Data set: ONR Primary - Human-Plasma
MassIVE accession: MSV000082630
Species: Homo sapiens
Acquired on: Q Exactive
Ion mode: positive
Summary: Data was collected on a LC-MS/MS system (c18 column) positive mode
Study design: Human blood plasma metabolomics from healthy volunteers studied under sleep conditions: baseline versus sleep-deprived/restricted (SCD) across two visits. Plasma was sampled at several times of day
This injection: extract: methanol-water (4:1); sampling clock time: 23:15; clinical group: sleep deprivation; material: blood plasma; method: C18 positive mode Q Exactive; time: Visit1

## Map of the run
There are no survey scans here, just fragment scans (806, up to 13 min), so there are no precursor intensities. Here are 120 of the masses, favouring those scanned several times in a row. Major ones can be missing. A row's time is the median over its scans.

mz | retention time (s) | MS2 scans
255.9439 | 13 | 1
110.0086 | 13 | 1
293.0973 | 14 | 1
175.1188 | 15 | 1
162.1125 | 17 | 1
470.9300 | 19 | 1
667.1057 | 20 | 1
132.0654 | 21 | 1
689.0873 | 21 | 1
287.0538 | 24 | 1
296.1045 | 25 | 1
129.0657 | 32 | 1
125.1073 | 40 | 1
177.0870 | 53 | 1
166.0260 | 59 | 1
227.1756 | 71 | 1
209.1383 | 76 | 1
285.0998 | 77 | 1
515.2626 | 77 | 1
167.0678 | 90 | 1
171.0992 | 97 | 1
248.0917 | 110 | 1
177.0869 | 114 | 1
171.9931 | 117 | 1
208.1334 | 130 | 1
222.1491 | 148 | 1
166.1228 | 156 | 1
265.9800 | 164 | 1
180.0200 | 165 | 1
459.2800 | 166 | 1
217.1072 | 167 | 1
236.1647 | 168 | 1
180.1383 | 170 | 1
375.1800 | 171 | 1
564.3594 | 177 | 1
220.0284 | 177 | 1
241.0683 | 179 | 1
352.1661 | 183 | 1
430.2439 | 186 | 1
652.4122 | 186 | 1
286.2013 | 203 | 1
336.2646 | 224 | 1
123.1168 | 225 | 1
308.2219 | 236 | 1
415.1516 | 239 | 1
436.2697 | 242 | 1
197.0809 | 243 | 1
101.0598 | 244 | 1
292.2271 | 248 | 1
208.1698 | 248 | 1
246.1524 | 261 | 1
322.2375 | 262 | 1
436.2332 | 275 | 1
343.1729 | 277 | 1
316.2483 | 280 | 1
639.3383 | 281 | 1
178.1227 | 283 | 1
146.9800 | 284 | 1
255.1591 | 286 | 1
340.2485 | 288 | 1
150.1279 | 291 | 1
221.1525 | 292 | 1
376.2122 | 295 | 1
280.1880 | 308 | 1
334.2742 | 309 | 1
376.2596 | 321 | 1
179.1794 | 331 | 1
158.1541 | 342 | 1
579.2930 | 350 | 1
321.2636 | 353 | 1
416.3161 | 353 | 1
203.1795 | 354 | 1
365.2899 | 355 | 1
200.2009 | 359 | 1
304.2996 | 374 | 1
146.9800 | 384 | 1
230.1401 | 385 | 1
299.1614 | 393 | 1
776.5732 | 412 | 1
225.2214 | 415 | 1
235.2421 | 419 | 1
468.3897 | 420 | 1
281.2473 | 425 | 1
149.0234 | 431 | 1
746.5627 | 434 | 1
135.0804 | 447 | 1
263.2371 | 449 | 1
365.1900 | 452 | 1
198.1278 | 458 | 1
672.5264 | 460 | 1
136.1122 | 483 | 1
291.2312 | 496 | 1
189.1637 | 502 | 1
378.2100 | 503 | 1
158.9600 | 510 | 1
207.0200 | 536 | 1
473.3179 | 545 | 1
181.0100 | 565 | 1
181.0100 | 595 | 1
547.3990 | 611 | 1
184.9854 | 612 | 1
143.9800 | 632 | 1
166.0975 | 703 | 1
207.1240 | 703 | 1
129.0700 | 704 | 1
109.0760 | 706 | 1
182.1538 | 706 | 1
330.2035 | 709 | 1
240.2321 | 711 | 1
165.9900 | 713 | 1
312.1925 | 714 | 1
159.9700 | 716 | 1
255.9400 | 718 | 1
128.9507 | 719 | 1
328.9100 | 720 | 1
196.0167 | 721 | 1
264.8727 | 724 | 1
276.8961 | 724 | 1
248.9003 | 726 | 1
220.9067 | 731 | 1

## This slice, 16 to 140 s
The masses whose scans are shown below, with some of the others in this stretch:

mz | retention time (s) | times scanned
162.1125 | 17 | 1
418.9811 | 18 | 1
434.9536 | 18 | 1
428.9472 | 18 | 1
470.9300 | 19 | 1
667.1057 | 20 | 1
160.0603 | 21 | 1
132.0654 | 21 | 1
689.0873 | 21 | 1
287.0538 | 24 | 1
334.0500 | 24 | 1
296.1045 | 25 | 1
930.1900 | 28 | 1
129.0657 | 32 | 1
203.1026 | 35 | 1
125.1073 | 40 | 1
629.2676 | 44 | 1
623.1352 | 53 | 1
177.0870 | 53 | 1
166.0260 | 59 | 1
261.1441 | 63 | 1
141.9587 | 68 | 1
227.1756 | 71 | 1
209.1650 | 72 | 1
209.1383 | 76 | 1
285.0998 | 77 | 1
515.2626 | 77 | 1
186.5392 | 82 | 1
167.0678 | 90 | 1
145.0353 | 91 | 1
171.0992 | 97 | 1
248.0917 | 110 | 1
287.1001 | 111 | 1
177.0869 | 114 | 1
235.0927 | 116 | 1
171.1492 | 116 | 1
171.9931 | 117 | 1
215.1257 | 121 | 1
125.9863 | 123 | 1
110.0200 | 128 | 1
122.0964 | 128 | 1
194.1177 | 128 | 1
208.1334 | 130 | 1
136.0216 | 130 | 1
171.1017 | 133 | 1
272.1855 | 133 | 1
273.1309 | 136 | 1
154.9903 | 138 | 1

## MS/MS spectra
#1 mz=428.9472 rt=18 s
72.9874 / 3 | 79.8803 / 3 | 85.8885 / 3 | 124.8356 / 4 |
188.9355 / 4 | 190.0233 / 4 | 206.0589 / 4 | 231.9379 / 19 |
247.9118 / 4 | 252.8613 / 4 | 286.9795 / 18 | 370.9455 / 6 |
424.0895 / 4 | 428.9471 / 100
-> Reads as inorganic or metal-containing ion. Estimated probability 0.65.

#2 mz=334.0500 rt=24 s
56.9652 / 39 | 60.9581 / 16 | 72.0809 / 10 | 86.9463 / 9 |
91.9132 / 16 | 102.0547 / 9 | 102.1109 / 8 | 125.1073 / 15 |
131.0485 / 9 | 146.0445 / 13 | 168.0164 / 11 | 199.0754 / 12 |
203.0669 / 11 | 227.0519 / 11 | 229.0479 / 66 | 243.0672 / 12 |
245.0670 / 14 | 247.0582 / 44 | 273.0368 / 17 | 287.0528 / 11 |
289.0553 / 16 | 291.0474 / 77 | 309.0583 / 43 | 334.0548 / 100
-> Low-mass fragments fit 125.1073 C7H13N2+, 102.0547 C4H8NO2+, 72.0809 C4H10N+. No confident formula. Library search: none.

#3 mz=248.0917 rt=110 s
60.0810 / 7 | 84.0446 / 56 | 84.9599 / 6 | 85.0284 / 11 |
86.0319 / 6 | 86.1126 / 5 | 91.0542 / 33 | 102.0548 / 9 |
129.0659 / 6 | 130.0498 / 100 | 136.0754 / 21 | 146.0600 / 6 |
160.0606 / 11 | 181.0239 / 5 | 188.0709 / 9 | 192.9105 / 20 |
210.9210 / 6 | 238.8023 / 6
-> [M+H-H2O]+ of C13H15NO5; a weak lead is N-Phenylacetylglutamic acid, O=C(O)CCC(NC(=O)Cc1ccccc1)C(=O)O or something close to it. Estimated probability 0.60. Likely class: Carboxylic acids and derivatives.
Ranked candidates for C13H15NO5 [M+H-H2O]+: N-Phenylacetylglutamic acid, O=C(O)CCC(NC(=O)Cc1ccccc1)C(=O)O, p=43%; other, p=57%
Peaks: 188.0709 = C11H10NO2+; 160.0606 = C6H10NO4+; 146.0600 = C9H8NO+; 136.0754 = C8H10NO+; 130.0498 = C5H8NO3+; 102.0548 = C4H8NO2+; 91.0542 = C7H7+; 85.0284 = C4H5O2+; 84.0446 = C4H6NO+

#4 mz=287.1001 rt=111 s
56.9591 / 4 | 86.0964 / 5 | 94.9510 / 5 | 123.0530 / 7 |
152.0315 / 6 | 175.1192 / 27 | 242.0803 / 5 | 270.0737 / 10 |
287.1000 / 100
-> The ion is C13H16N2NaO4+.

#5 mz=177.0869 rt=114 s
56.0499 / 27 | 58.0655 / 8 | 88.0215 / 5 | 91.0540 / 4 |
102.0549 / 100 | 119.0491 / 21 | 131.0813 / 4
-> [M+H]+ of C6H12N2O4, probably Ethylenediaminediacetic acid, O=C(O)CNCCNCC(=O)O. Estimated probability 0.71. Likely class: Carboxylic acids and derivatives.
Ranked candidates for C6H12N2O4 [M+H]+: Ethylenediaminediacetic acid, O=C(O)CNCCNCC(=O)O, p=71%; 2-[2-aminoethyl(carboxymethyl)amino]acetic acid, NCCN(CC(=O)O)CC(=O)O, p=11%; other, p=18%
Peaks: 131.0813 = C5H11N2O2+; 102.0549 = C4H8NO2+ (*CCNCC(=O)O); 58.0655 = C3H8N+; 56.0499 = C3H6N+

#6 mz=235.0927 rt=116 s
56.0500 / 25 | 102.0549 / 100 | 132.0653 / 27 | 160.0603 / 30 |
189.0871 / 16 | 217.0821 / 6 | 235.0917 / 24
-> [M+H]+ of C8H14N2O6, probably Ethylenediaminetriacetic acid, O=C(O)CNCCN(CC(=O)O)CC(=O)O. Estimated probability 0.71. Likely class: Carboxylic acids and derivatives.
Ranked candidates for C8H14N2O6 [M+H]+: Ethylenediaminetriacetic acid, O=C(O)CNCCN(CC(=O)O)CC(=O)O, p=71%; other, p=29%
Peaks: 235.0917 = precursor; 217.0821 = C8H13N2O5+; 189.0871 = C7H13N2O4+; 160.0603 = C6H10NO4+ (*CCN(CC(=O)O)CC(=O)O); 132.0653 = C5H10NO3+; 102.0549 = C4H8NO2+ (*CCNCC(=O)O); 56.0500 = C3H6N+

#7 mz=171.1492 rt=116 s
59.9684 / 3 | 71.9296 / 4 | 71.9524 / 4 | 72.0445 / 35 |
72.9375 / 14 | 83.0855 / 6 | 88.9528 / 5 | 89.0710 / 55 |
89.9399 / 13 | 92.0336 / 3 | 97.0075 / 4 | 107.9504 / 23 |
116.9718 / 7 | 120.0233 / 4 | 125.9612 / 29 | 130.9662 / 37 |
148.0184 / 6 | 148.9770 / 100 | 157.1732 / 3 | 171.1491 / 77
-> Best ion formula, uncertain: C9H19N2O+. Some main peaks are unassigned, so the spectrum may be mixed.

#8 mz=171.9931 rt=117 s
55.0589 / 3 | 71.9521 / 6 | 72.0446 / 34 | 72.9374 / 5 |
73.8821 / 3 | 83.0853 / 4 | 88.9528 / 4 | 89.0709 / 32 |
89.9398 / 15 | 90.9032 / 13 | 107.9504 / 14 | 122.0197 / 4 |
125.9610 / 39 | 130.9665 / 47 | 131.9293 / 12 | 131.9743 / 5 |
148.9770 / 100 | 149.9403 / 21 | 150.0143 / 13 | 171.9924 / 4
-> Reads as inorganic or metal-containing ion. Estimated probability 0.80.

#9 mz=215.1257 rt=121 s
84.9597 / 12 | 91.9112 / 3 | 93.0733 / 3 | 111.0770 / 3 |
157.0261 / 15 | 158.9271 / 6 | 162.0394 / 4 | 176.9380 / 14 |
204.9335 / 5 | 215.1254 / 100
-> Reads as inorganic or metal-containing ion. A better scan would help confirm this. Estimated probability 0.78.

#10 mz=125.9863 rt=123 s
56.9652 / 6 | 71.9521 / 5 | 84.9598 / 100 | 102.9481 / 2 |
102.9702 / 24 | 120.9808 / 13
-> Reads as calcium adduct ion (CaC3H4NO2+). Estimated probability 0.65.

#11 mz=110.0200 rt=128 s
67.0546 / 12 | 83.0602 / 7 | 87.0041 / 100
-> Reads as inorganic or metal-containing ion. A better scan would help confirm this. Estimated probability 0.90.

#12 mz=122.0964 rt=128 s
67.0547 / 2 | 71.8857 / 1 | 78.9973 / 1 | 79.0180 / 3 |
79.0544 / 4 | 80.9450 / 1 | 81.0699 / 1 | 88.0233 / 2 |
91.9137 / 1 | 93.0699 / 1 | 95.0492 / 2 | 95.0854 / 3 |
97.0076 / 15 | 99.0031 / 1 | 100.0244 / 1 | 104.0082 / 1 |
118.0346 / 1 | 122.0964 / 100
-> The ion is C8H12N+.

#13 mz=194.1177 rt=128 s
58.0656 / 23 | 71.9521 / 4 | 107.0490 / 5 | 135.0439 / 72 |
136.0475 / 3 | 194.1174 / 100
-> [M]+ of C11H16NO2; a weak lead is (4-carboxyphenyl)methyl-trimethylazanium, C[N+](C)(C)Cc1ccc(C(=O)O)cc1 or something close to it. Estimated probability 0.52.
Ranked candidates for C11H16NO2 [M]+: (4-carboxyphenyl)methyl-trimethylazanium, C[N+](C)(C)Cc1ccc(C(=O)O)cc1, p=39%; (3-carboxyphenyl)methyl-trimethylazanium, C[N+](C)(C)Cc1cccc(C(=O)O)c1, p=6%; other, p=55%
Peaks: 194.1174 = precursor; 135.0439 = C8H7O2+; 107.0490 = C7H7O+; 58.0656 = C3H8N+

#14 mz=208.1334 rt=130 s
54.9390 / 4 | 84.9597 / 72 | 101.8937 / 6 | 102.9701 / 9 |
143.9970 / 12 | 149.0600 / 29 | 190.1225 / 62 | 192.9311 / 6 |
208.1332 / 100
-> The ion is C12H18NO2+. A better scan would help confirm this.

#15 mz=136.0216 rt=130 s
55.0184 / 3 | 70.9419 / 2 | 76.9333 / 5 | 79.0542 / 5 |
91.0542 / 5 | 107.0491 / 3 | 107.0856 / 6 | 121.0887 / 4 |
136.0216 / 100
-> Reads as inorganic or metal-containing ion. A better scan would help confirm this. Estimated probability 0.78.

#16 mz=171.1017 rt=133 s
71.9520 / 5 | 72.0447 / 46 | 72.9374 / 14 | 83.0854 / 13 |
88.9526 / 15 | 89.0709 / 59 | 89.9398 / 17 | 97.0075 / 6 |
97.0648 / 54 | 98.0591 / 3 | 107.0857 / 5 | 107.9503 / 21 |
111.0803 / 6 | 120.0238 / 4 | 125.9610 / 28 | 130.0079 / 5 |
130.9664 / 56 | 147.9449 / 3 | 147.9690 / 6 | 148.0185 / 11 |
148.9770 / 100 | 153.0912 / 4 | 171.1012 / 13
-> The ion is C9H15O3+. A better scan would help confirm this. Some main peaks are unassigned, so the spectrum may be mixed.

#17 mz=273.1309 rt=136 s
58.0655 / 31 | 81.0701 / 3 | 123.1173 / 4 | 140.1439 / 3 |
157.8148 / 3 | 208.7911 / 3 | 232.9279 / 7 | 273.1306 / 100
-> Reads as inorganic or metal-containing ion. A better scan would help confirm this. Estimated probability 0.78.

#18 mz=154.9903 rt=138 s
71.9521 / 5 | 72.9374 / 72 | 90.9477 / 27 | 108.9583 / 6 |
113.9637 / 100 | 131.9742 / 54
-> Reads as inorganic or metal-containing ion. Estimated probability 0.80.

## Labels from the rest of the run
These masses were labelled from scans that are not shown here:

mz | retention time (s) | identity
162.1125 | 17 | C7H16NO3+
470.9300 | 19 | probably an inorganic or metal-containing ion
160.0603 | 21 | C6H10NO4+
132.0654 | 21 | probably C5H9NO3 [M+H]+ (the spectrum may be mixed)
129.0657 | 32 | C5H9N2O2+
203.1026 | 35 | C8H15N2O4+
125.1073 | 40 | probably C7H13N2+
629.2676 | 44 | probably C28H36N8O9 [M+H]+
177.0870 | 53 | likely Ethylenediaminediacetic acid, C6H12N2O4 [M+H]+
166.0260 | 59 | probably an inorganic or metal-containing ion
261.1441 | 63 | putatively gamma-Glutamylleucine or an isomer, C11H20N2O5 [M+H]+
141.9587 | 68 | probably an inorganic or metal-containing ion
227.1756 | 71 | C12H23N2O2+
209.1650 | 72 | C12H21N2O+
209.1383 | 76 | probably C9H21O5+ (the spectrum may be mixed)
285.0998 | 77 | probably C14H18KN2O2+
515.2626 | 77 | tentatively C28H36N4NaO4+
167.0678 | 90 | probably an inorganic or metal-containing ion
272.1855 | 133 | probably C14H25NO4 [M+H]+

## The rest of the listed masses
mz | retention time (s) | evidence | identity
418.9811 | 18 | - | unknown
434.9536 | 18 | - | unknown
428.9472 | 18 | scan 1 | probably an inorganic or metal-containing ion
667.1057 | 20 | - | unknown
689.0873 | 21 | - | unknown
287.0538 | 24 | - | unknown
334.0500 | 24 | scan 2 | unknown
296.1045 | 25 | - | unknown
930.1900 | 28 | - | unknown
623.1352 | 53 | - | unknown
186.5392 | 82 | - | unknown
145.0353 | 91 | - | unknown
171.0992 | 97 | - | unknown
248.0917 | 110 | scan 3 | tentatively N-Phenylacetylglutamic acid or an isomer, C13H15NO5 [M+H-H2O]+
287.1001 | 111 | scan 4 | probably C13H16N2NaO4+
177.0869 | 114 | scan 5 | likely Ethylenediaminediacetic acid, C6H12N2O4 [M+H]+
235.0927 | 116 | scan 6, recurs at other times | likely Ethylenediaminetriacetic acid, C8H14N2O6 [M+H]+ (perhaps background, or a peak's tail)
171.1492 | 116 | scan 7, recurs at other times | tentatively C9H19N2O+ (the spectrum may be mixed) (perhaps background, or a peak's tail)
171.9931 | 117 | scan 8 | probably an inorganic or metal-containing ion
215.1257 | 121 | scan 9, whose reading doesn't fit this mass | unknown
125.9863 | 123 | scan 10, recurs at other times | probably a calcium adduct ion (perhaps background, or a peak's tail)
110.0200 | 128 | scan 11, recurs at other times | probably an inorganic or metal-containing ion (perhaps background, or a peak's tail)
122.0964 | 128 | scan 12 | probably C8H12N+
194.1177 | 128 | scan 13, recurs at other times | tentatively (4-carboxyphenyl)methyl-trimethylazanium or an isomer, C11H16NO2 [M]+, usually a lab contaminant (perhaps background, or a peak's tail)
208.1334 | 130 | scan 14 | probably C12H18NO2+
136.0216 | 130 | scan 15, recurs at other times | probably an inorganic or metal-containing ion (perhaps background, or a peak's tail)
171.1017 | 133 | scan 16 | probably C9H15O3+ (the spectrum may be mixed)
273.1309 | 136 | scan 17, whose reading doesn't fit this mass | unknown
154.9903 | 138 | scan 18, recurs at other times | probably an inorganic or metal-containing ion (perhaps background, or a peak's tail)